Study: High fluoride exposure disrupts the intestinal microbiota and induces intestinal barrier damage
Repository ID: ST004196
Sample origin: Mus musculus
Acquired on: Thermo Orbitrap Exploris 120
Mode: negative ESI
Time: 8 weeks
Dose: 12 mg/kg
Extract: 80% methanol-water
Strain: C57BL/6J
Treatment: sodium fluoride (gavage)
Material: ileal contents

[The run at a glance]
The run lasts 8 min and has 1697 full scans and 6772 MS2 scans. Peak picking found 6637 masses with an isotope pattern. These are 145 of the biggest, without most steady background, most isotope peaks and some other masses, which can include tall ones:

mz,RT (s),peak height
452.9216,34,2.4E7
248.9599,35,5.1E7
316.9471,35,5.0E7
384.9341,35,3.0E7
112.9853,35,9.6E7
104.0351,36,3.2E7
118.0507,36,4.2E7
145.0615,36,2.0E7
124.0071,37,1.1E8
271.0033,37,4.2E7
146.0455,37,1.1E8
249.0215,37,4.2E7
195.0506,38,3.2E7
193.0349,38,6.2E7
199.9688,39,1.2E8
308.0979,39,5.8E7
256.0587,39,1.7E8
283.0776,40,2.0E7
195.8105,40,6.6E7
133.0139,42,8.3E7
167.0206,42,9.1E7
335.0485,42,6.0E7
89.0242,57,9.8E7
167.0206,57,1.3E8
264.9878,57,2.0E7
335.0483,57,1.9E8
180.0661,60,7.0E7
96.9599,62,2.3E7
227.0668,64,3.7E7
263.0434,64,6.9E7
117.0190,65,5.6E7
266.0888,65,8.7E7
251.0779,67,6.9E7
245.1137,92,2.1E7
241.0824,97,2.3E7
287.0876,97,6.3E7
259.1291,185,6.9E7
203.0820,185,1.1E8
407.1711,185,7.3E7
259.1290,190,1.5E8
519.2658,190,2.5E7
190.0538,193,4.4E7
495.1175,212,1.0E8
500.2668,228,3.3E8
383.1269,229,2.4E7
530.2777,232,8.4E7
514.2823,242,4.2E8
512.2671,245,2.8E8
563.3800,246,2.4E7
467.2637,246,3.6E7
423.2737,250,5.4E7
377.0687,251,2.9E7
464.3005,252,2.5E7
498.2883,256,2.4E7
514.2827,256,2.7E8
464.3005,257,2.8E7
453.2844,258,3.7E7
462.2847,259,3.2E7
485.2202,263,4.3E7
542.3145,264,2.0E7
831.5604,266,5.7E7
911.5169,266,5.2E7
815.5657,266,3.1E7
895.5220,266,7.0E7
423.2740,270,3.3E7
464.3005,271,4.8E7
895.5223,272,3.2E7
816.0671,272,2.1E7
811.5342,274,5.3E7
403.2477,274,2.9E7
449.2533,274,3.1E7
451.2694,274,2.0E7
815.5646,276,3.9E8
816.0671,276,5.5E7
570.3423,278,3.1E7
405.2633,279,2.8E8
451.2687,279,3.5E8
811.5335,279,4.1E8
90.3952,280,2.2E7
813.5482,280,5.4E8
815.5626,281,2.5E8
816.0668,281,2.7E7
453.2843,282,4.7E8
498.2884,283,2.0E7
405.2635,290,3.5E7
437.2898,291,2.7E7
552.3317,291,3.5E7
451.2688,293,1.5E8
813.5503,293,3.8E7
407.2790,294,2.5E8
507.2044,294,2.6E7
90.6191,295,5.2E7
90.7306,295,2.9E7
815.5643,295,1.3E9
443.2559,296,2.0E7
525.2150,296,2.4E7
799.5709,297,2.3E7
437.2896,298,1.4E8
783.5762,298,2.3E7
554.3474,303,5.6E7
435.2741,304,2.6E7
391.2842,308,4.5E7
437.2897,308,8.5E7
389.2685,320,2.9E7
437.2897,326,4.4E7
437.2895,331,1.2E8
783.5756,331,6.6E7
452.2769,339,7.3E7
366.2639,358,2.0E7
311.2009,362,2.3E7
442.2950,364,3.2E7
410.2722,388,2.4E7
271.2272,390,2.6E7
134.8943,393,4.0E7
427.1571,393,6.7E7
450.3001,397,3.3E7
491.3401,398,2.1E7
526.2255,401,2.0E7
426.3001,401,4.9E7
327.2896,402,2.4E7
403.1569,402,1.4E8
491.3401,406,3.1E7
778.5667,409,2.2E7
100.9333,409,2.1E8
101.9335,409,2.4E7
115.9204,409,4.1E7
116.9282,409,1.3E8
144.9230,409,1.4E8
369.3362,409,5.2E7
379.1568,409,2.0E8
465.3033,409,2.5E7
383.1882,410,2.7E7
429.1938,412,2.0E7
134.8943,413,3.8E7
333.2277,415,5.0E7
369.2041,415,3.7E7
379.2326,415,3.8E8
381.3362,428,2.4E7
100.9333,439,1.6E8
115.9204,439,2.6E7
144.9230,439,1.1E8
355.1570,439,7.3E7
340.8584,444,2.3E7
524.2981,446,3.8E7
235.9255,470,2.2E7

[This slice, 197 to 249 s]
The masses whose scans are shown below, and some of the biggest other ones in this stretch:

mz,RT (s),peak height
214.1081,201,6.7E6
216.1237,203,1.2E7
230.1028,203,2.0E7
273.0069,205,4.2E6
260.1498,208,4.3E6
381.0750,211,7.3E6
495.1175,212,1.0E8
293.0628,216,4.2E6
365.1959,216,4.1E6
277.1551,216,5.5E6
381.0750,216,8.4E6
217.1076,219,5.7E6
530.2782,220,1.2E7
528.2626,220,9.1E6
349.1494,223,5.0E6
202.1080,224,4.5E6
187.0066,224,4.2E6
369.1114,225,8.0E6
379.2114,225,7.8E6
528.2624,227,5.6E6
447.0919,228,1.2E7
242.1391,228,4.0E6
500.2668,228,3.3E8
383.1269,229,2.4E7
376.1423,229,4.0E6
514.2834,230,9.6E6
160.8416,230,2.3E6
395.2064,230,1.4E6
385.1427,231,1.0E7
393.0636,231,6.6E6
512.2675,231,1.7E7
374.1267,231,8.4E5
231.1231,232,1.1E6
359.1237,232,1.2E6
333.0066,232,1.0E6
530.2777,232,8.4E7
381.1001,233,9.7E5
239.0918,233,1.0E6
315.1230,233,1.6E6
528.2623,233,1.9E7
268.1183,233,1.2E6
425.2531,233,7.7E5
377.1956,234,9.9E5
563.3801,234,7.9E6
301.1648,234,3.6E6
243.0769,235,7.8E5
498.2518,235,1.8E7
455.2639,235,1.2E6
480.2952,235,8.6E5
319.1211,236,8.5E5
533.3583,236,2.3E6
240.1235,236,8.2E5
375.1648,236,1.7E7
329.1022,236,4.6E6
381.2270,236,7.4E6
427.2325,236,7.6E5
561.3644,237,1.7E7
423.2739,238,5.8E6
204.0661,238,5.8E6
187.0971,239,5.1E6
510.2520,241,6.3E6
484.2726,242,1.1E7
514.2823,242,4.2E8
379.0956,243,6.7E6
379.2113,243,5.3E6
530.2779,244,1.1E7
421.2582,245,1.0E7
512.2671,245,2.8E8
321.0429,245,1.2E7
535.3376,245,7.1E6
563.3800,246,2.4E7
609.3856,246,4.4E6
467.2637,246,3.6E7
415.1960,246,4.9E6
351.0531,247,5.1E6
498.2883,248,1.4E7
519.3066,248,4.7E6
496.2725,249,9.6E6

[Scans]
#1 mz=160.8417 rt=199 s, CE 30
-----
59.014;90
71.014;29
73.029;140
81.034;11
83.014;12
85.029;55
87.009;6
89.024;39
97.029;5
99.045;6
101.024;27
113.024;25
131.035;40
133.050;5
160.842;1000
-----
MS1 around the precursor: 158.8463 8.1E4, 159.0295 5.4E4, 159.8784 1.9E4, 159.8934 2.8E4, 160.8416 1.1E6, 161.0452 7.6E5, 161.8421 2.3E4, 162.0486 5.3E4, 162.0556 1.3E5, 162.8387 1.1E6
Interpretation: No confident match or formula.

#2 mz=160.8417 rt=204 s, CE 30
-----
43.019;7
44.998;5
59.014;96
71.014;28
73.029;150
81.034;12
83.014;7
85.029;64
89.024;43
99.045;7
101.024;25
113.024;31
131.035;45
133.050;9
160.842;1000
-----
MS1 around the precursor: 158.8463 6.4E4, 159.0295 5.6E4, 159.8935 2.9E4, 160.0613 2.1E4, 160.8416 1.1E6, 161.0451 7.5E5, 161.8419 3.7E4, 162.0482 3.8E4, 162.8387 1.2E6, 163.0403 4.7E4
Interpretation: Unassigned.

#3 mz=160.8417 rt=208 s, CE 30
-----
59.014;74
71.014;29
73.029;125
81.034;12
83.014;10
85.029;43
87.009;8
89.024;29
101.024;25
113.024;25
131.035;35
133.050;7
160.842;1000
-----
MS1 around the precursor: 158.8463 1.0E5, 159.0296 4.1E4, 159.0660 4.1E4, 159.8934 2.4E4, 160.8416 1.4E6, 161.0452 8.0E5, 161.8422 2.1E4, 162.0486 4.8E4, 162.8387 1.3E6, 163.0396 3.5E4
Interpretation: Unassigned.

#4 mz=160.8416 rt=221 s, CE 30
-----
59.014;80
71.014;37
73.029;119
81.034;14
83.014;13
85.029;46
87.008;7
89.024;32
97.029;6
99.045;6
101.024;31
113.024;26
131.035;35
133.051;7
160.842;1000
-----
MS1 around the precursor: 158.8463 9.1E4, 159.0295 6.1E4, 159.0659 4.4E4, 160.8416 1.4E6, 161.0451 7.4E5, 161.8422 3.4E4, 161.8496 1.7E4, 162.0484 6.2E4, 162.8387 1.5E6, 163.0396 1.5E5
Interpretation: No annotation.

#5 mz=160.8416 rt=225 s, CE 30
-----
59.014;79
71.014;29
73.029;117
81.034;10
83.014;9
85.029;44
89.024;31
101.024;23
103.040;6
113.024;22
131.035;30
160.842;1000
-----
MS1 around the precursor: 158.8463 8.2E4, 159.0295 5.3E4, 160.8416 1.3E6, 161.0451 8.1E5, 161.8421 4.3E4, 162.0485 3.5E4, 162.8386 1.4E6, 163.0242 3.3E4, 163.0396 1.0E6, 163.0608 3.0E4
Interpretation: Not annotated.

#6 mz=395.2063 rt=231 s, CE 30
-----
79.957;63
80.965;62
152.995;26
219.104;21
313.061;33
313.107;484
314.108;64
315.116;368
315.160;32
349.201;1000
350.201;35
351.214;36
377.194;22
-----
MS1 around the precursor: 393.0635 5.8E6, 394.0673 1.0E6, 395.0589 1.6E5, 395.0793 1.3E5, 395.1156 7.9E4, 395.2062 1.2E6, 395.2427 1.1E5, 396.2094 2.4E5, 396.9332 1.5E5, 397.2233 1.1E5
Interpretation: Ion formula C21H31O7-; adduct and structure open.
Peak assignments:
m/z 349.201 C20H29O5-

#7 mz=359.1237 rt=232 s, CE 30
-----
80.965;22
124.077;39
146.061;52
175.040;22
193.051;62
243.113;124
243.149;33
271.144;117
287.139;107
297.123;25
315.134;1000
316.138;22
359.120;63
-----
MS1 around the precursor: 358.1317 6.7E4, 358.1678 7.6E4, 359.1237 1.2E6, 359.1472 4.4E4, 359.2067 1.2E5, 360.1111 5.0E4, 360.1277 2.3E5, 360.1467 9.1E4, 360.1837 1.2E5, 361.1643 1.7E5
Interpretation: Ion C18H19N2O6-, likely [M-H]- of C18H20N2O6; structure open. Likely class: Tetrapyrroles and derivatives.
Ranked candidates for C18H20N2O6 [M-H]-:
CC1=C(CCC(=O)O)C(=Cc2[nH]c(C=O)c(C)c2CCC(=O)O)NC1=O (in silico): 0.12
not listed: 0.88
Peak assignments:
m/z 146.061 C9H8NO-
m/z 193.051 C10H9O4-
m/z 243.113 C14H15N2O2-
m/z 271.144 C16H19N2O2-
m/z 287.139 C16H19N2O3-
m/z 315.134 C17H19N2O4-

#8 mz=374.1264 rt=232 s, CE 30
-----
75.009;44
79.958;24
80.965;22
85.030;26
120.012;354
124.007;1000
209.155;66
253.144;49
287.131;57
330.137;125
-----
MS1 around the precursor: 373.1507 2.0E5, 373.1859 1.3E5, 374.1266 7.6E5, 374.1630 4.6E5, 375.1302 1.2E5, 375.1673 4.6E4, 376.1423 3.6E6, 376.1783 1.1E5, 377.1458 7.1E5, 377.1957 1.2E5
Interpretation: Losses from the precursor: CO2 to 330.137. Candidate ion formulas, none certain: C16H24NO7S- 0.25.

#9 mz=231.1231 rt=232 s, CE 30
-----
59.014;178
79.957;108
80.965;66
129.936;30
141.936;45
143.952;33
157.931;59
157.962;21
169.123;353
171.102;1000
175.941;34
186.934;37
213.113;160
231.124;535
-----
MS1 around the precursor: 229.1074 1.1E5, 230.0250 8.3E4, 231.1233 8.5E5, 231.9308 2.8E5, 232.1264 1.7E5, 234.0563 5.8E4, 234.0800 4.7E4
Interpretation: Ion formula C11H19O5-; adduct and structure open. Likely class: Hydroxy acids and derivatives.
Peak assignments:
m/z 59.014 C2H3O2-
m/z 169.123 C10H17O2-
m/z 171.102 C9H15O3-
m/z 213.113 C11H17O4-
m/z 231.124 C11H19O5- (precursor)

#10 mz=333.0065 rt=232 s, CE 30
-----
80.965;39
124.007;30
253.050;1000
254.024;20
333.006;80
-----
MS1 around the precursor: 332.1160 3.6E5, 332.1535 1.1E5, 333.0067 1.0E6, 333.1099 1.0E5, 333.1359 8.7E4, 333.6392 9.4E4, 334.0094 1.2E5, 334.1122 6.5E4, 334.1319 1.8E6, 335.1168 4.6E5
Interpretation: Ion C15H9O7S-, likely [M-H]- of C15H10O7S; structure open.
Ranked candidates for C15H10O7S [M-H]-:
Daidzein 4'-sulfate, O=c1c(-c2ccc(OS(=O)(=O)O)cc2)coc2cc(O)ccc12: 0.10
[3-(4-hydroxyphenyl)-4-oxochromen-7-yl] hydrogen sulfate, O=c1c(-c2ccc(O)cc2)coc2cc(OS(=O)(=O)O)ccc12: 0.03
not listed: 0.87
Peak assignments:
m/z 253.050 C15H9O4-
m/z 333.006 C15H9O7S- (precursor)

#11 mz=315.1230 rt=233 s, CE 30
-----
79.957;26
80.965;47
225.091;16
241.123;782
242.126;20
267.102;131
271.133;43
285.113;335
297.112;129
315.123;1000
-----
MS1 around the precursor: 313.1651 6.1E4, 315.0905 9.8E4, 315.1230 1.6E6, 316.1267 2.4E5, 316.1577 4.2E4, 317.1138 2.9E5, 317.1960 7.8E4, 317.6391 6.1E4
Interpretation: Ion C18H19O5-, likely [M-H]- of C18H20O5; structure open.
Peak assignments:
m/z 241.123 C16H17O2-
m/z 267.102 C17H15O3-
m/z 271.133 C17H19O3-
m/z 285.113 C17H17O4-
m/z 297.112 C18H17O4-
m/z 315.123 C18H19O5- (precursor)

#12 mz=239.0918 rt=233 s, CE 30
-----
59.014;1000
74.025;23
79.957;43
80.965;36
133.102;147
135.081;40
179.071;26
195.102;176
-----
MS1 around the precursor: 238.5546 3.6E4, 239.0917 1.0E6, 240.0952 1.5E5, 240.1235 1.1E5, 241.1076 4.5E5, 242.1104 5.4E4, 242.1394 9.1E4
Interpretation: Ion C12H15O5-, likely [M-H]- of C12H16O5; structure open.
Ranked candidates for C12H16O5 [M-H]-:
O=C(O)CC=CCC1C(=O)CCC1CC(=O)O (in silico): 0.12
2-carboxyethyl-5-furanpentanoic acid, O=C(O)CCCCc1ccc(CCC(=O)O)o1: 0.07
O=C(O)CC1CCC2OC3CC2(CCC3=O)O1: 0.07
O=C(O)CC1CCC2OC3CC2(CC2OC23)O1: 0.05
3-methyl-5-carboxypropyl-2-furanpropanoic acid, Cc1cc(CCCC(=O)O)oc1CCC(=O)O: 0.03
not listed: 0.66
Peak assignments:
m/z 59.014 C2H3O2-
m/z 133.102 C10H13-
m/z 135.081 C9H11O-
m/z 195.102 C11H15O3-

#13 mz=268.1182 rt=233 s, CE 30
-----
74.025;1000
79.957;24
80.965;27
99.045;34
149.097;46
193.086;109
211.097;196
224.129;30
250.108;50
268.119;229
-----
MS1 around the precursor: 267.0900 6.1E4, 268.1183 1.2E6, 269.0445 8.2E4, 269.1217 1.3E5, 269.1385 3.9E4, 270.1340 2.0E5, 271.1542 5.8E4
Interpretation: Ion C13H18NO5-, likely [M-H]- of C13H19NO5; structure open. Likely class: Carboxylic acids and derivatives.
Peak assignments:
m/z 74.025 C2H4NO2-
m/z 149.097 C10H13O-
m/z 193.086 C11H13O3-
m/z 211.097 C11H15O4-
m/z 250.108 C13H16NO4-
m/z 268.119 C13H18NO5- (precursor)

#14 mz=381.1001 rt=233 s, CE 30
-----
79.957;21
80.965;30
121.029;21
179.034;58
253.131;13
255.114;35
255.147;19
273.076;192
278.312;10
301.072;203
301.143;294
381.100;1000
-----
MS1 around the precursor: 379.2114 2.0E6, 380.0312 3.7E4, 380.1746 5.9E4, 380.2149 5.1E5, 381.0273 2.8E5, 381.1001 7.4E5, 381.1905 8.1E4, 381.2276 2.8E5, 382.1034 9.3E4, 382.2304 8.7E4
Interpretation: Ion C18H21O7S-, likely [M-H]- of C18H22O7S; structure open. This scan alone may not settle the call.
Peak assignments:
m/z 80.965 HO3S-
m/z 121.029 C7H5O2-
m/z 179.034 C9H7O4-
m/z 273.076 C15H13O5-
m/z 301.072 C16H13O6-
m/z 301.143 C18H21O4-
m/z 381.100 C18H21O7S- (precursor)

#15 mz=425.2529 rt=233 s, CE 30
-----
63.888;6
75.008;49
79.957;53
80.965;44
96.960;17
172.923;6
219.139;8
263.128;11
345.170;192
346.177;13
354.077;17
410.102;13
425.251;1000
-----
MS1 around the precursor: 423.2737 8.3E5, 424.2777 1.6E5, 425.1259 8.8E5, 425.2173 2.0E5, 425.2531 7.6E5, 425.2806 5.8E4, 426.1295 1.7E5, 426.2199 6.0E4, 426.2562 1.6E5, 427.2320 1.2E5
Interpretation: Tentative composition C23H37O7-. This scan alone may not settle the call. The spectrum may be mixed.
Peak assignments:
m/z 75.008 C2H3O3-
m/z 219.139 C14H19O2-
m/z 263.128 C15H19O4-
m/z 345.170 C20H25O5-
m/z 425.251 C23H37O7- (precursor)

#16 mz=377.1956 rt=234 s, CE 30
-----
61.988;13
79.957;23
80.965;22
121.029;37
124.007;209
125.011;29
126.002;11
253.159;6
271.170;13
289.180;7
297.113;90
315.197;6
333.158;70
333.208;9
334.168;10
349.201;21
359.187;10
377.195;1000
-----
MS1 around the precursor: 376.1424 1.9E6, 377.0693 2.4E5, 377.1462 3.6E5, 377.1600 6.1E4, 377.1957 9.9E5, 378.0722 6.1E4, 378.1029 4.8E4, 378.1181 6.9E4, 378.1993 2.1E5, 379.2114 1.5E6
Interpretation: Tentative composition C21H29O6-. Another ion of the same compound would help confirm this.

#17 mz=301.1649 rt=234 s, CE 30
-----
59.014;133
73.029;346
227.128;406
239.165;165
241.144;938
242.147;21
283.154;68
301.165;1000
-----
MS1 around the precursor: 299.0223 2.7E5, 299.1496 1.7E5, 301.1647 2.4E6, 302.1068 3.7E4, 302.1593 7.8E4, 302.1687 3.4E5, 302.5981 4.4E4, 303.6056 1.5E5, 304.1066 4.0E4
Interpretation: Ion formula C15H25O6-; adduct and structure open.
Peak assignments:
m/z 59.014 C2H3O2-
m/z 73.029 C3H5O2-
m/z 227.128 C12H19O4-
m/z 239.165 C14H23O3-
m/z 241.144 C13H21O4-
m/z 283.154 C15H23O5-
m/z 301.165 C15H25O6- (precursor)

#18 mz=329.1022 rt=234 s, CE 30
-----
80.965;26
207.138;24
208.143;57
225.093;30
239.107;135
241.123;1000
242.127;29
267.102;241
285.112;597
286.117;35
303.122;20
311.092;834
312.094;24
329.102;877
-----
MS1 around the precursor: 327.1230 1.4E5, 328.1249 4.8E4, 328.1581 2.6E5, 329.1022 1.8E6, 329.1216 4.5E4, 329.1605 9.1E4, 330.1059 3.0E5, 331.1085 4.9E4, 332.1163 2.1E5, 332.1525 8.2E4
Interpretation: Ion C18H17O6-, likely [M-H]- of C18H18O6; structure open.
Ranked candidates for C18H18O6 [M-H]-:
O=C(O)CCc1ccc(O)c(-c2cc(CCC(=O)O)ccc2O)c1: 0.45
CCc1cc(Cc2cc(C)c(O)c(C(=O)O)c2)cc(C(=O)O)c1O: 0.06
O=C(O)CCc1ccc(O)c(-c2ccc(O)c(CCC(=O)O)c2)c1 (in silico): 0.03
not listed: 0.46
Peak assignments:
m/z 239.107 C16H15O2-
m/z 241.123 C16H17O2-
m/z 267.102 C17H15O3-
m/z 285.112 C17H17O4-
m/z 311.092 C18H15O5-
m/z 329.102 C18H17O6- (precursor)

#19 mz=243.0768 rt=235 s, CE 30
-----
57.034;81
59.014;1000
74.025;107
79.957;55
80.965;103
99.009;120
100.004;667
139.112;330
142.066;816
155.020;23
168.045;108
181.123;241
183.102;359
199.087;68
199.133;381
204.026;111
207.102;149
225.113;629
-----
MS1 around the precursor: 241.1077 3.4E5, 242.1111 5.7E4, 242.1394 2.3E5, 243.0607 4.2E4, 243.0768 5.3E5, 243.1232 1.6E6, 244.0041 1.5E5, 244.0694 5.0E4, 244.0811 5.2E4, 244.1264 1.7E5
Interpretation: Tentative composition C13H11N2O3-. This spectrum alone may not be enough to confirm it. The spectrum may be mixed.
Ranked candidates for C13H12N2O3 [M-H]-:
Indolyl-3-acryloylglycine, O=C(O)CNC(=O)C=Cc1c[nH]c2ccccc12: 0.20
2-[3-(1H-indol-2-yl)prop-2-enoylamino]acetic acid, O=C(O)CNC(=O)C=Cc1cc2ccccc2[nH]1: 0.15
2-[(2-quinolin-2-ylacetyl)amino]acetic acid, O=C(O)CNC(=O)Cc1ccc2ccccc2n1: 0.06
5-[(1R)-1-(1H-indol-3-yl)ethyl]-1,3-oxazolidine-2,4-dione, CC(c1c[nH]c2ccccc12)C1OC(=O)NC1=O: 0.05
not listed: 0.54
Peak assignments:
m/z 57.034 C3H5O-
m/z 59.014 C2H3O2-
m/z 74.025 C2H4NO2-
m/z 99.009 C4H3O3-
m/z 100.004 C3H2NO3-
m/z 142.066 C10H8N-
m/z 168.045 C11H6NO-
m/z 199.087 C12H11N2O-

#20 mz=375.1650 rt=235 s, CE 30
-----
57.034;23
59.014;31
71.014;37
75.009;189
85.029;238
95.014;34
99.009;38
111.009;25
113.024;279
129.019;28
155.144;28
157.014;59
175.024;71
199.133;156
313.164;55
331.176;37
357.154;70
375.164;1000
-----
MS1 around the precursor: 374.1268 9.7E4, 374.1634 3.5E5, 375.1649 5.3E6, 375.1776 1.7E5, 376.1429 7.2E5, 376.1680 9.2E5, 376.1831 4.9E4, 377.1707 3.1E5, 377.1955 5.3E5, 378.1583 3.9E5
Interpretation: Ion formula C17H27O9-; adduct and structure open.
Peak assignments:
m/z 57.034 C3H5O-
m/z 59.014 C2H3O2-
m/z 71.014 C3H3O2-
m/z 75.009 C2H3O3-
m/z 85.029 C4H5O2-
m/z 95.014 C5H3O2-
m/z 99.009 C4H3O3-
m/z 111.009 C5H3O3-
m/z 113.024 C5H5O3-
m/z 129.019 C5H5O4-
m/z 155.144 C10H19O-
m/z 157.014 C6H5O5-
m/z 175.024 C6H7O6-
m/z 199.133 C11H19O3-
m/z 313.164 C16H25O6-
m/z 331.176 C16H27O7-
m/z 357.154 C17H25O8-
m/z 375.164 C17H27O9- (precursor)

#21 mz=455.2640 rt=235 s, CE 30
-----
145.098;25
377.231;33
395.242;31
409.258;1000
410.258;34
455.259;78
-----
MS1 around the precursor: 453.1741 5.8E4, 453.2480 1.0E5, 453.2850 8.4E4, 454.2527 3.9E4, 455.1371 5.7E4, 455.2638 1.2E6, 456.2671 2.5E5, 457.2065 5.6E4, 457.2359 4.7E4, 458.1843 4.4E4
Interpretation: Tentative composition C24H39O8-.
Peak assignments:
m/z 409.258 C23H37O6-
m/z 455.259 C24H39O8- (precursor)

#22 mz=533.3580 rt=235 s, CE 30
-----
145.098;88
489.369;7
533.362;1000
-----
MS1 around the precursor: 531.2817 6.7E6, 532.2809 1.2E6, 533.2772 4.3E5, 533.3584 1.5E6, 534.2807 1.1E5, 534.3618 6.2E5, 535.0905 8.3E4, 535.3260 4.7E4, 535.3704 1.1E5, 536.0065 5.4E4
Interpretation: Ion C30H49N2O6-, likely [M-H]- of C30H50N2O6; structure open. Likely class: Steroids and steroid derivatives.
Ranked candidates for C30H50N2O6 [M-H]-:
CC(CCC(=O)NC(CCCCN)C(=O)O)C1CCC2C3C(O)CC4CC(O)CCC4(C)C3CC(=O)C12C (in silico): 0.09
CC(CCC(=O)NC(CCCCN)C(=O)O)C1CCC2C3C(=O)C(O)C4CC(O)CCC4(C)C3CCC12C (in silico): 0.06
not listed: 0.85
Peak assignments:
m/z 145.098 C6H13N2O2-
m/z 489.369 C29H49N2O4-
m/z 533.362 C30H49N2O6- (precursor)

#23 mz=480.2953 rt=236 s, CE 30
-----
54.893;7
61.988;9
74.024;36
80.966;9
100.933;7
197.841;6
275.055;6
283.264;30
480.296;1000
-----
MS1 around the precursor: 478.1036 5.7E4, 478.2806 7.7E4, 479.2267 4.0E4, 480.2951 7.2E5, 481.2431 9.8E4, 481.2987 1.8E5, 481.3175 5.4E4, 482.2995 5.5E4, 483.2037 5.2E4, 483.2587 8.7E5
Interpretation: Candidate ion formulas, none certain: C26H42NO7- 0.80. Assuming C26H42NO7-: peaks explained: 283.264 C18H35O2-, 74.024 C2H4NO2-.

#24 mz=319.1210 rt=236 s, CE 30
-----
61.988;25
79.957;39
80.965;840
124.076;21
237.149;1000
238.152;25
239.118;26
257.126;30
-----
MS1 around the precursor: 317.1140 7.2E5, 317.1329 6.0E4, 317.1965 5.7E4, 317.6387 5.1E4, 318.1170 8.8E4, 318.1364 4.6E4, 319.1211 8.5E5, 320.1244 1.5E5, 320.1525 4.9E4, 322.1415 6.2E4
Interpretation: Candidate ion formulas, none certain: C14H23O6S- 0.11.

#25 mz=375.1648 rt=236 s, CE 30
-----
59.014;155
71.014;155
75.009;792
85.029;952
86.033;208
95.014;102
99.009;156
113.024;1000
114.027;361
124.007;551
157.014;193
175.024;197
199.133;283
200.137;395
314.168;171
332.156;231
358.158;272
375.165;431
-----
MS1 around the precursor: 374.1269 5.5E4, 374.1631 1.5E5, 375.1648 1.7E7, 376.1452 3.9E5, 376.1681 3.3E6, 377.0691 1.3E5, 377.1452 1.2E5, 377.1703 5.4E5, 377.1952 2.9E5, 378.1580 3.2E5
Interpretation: Ion C17H27O9-, likely [M-H]- of C17H28O9; structure open.
Peak assignments:
m/z 59.014 C2H3O2-
m/z 71.014 C3H3O2-
m/z 75.009 C2H3O3-
m/z 85.029 C4H5O2-
m/z 95.014 C5H3O2-
m/z 99.009 C4H3O3-
m/z 113.024 C5H5O3-
m/z 157.014 C6H5O5-
m/z 175.024 C6H7O6-
m/z 199.133 C11H19O3-
m/z 375.165 C17H27O9- (precursor)

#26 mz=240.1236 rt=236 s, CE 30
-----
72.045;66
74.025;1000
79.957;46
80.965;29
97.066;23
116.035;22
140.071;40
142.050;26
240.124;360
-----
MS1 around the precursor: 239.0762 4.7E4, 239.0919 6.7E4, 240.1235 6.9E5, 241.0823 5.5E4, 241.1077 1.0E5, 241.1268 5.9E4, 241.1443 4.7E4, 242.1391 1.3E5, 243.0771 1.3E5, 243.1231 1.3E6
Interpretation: Ion C12H18NO4-, likely [M-H]- of C12H19NO4; structure open. Likely class: Carboxylic acids and derivatives.
Peak assignments:
m/z 72.045 C3H6NO-
m/z 74.025 C2H4NO2-
m/z 140.071 C7H10NO2-
m/z 240.124 C12H18NO4- (precursor)

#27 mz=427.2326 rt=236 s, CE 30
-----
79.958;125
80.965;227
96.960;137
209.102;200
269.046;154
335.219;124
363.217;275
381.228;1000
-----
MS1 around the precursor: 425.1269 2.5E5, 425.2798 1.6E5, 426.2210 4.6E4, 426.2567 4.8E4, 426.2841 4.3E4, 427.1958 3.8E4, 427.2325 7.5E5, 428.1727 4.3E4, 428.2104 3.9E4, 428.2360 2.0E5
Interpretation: Ion formula C22H35O8-; adduct and structure open.
Peak assignments:
m/z 209.102 C8H17O6-
m/z 363.217 C21H31O5-
m/z 381.228 C21H33O6-

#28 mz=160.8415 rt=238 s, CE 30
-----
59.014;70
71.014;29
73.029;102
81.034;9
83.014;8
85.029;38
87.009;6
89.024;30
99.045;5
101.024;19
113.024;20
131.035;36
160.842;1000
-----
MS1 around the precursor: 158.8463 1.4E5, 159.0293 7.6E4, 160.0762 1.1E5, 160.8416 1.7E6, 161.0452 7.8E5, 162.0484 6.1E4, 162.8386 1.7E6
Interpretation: Unassigned.

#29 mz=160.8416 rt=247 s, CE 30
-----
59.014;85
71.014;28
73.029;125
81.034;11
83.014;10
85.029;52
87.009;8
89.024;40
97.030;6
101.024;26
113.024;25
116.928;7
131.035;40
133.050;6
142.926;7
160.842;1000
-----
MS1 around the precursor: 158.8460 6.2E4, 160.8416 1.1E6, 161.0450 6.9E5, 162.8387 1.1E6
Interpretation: Not annotated.

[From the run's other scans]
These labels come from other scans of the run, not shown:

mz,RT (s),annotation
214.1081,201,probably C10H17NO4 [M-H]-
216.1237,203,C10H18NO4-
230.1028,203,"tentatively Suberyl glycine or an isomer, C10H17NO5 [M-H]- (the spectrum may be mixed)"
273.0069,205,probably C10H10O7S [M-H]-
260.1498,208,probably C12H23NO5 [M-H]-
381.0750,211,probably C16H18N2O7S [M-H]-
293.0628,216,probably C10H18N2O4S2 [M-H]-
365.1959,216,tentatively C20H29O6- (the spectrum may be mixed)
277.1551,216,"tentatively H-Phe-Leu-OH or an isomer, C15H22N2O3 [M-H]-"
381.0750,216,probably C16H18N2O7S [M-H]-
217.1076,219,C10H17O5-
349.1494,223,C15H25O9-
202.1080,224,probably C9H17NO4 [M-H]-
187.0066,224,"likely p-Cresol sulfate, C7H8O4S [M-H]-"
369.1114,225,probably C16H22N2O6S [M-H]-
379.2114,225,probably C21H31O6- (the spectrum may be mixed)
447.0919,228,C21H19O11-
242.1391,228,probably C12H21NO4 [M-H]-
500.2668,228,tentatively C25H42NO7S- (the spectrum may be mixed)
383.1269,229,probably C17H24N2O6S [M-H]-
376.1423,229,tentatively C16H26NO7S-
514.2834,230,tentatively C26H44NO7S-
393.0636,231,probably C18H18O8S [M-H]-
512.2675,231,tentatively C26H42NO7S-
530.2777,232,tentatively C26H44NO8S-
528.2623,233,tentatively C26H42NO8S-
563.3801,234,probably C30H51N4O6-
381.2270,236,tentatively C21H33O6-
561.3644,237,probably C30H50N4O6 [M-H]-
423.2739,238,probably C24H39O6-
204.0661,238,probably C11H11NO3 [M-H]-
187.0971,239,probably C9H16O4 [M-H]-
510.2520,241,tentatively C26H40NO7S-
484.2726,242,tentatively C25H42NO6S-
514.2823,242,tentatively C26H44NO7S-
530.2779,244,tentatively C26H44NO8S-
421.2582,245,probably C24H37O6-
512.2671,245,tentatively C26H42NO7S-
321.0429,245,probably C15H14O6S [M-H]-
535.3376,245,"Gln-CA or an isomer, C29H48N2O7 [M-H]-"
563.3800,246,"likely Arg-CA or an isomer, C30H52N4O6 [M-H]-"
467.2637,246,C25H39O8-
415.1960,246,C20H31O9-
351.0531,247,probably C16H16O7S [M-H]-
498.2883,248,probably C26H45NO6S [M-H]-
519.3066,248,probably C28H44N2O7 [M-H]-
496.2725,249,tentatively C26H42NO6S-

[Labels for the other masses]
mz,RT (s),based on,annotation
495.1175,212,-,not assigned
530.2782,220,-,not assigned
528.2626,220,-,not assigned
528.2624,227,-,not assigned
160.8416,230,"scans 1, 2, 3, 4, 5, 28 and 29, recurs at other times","not assigned (perhaps background, or a peak's tail)"
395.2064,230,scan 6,C21H31O7-
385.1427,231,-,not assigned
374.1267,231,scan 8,not assigned
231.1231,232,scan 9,C11H19O5-
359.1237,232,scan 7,probably C18H20N2O6 [M-H]-
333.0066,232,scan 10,probably C15H10O7S [M-H]-
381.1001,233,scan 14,probably C18H22O7S [M-H]-
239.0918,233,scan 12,probably C12H16O5 [M-H]-
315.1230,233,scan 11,probably C18H20O5 [M-H]-
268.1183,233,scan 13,probably C13H19NO5 [M-H]-
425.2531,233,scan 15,tentatively C23H37O7- (the spectrum may be mixed)
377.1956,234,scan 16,tentatively C21H29O6-
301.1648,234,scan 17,C15H25O6-
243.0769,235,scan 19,tentatively C13H11N2O3- (the spectrum may be mixed)
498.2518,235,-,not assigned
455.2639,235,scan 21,tentatively C24H39O8-
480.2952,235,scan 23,not assigned
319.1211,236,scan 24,not assigned
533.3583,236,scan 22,probably C30H50N2O6 [M-H]-
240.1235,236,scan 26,probably C12H19NO4 [M-H]-
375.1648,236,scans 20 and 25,probably C17H28O9 [M-H]-
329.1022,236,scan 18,probably C18H18O6 [M-H]-
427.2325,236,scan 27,C22H35O8-
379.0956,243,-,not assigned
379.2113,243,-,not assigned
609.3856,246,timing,probably [M+HCOO]- of the molecule that gives 563.3800 (likely Arg-CA or an isomer)

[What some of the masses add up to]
- At 246 s, 2 masses probably come from one molecule, likely Arg-CA or an isomer (C30H52N4O6): 563.3800 [M-H]- and 609.3856 [M+HCOO]-.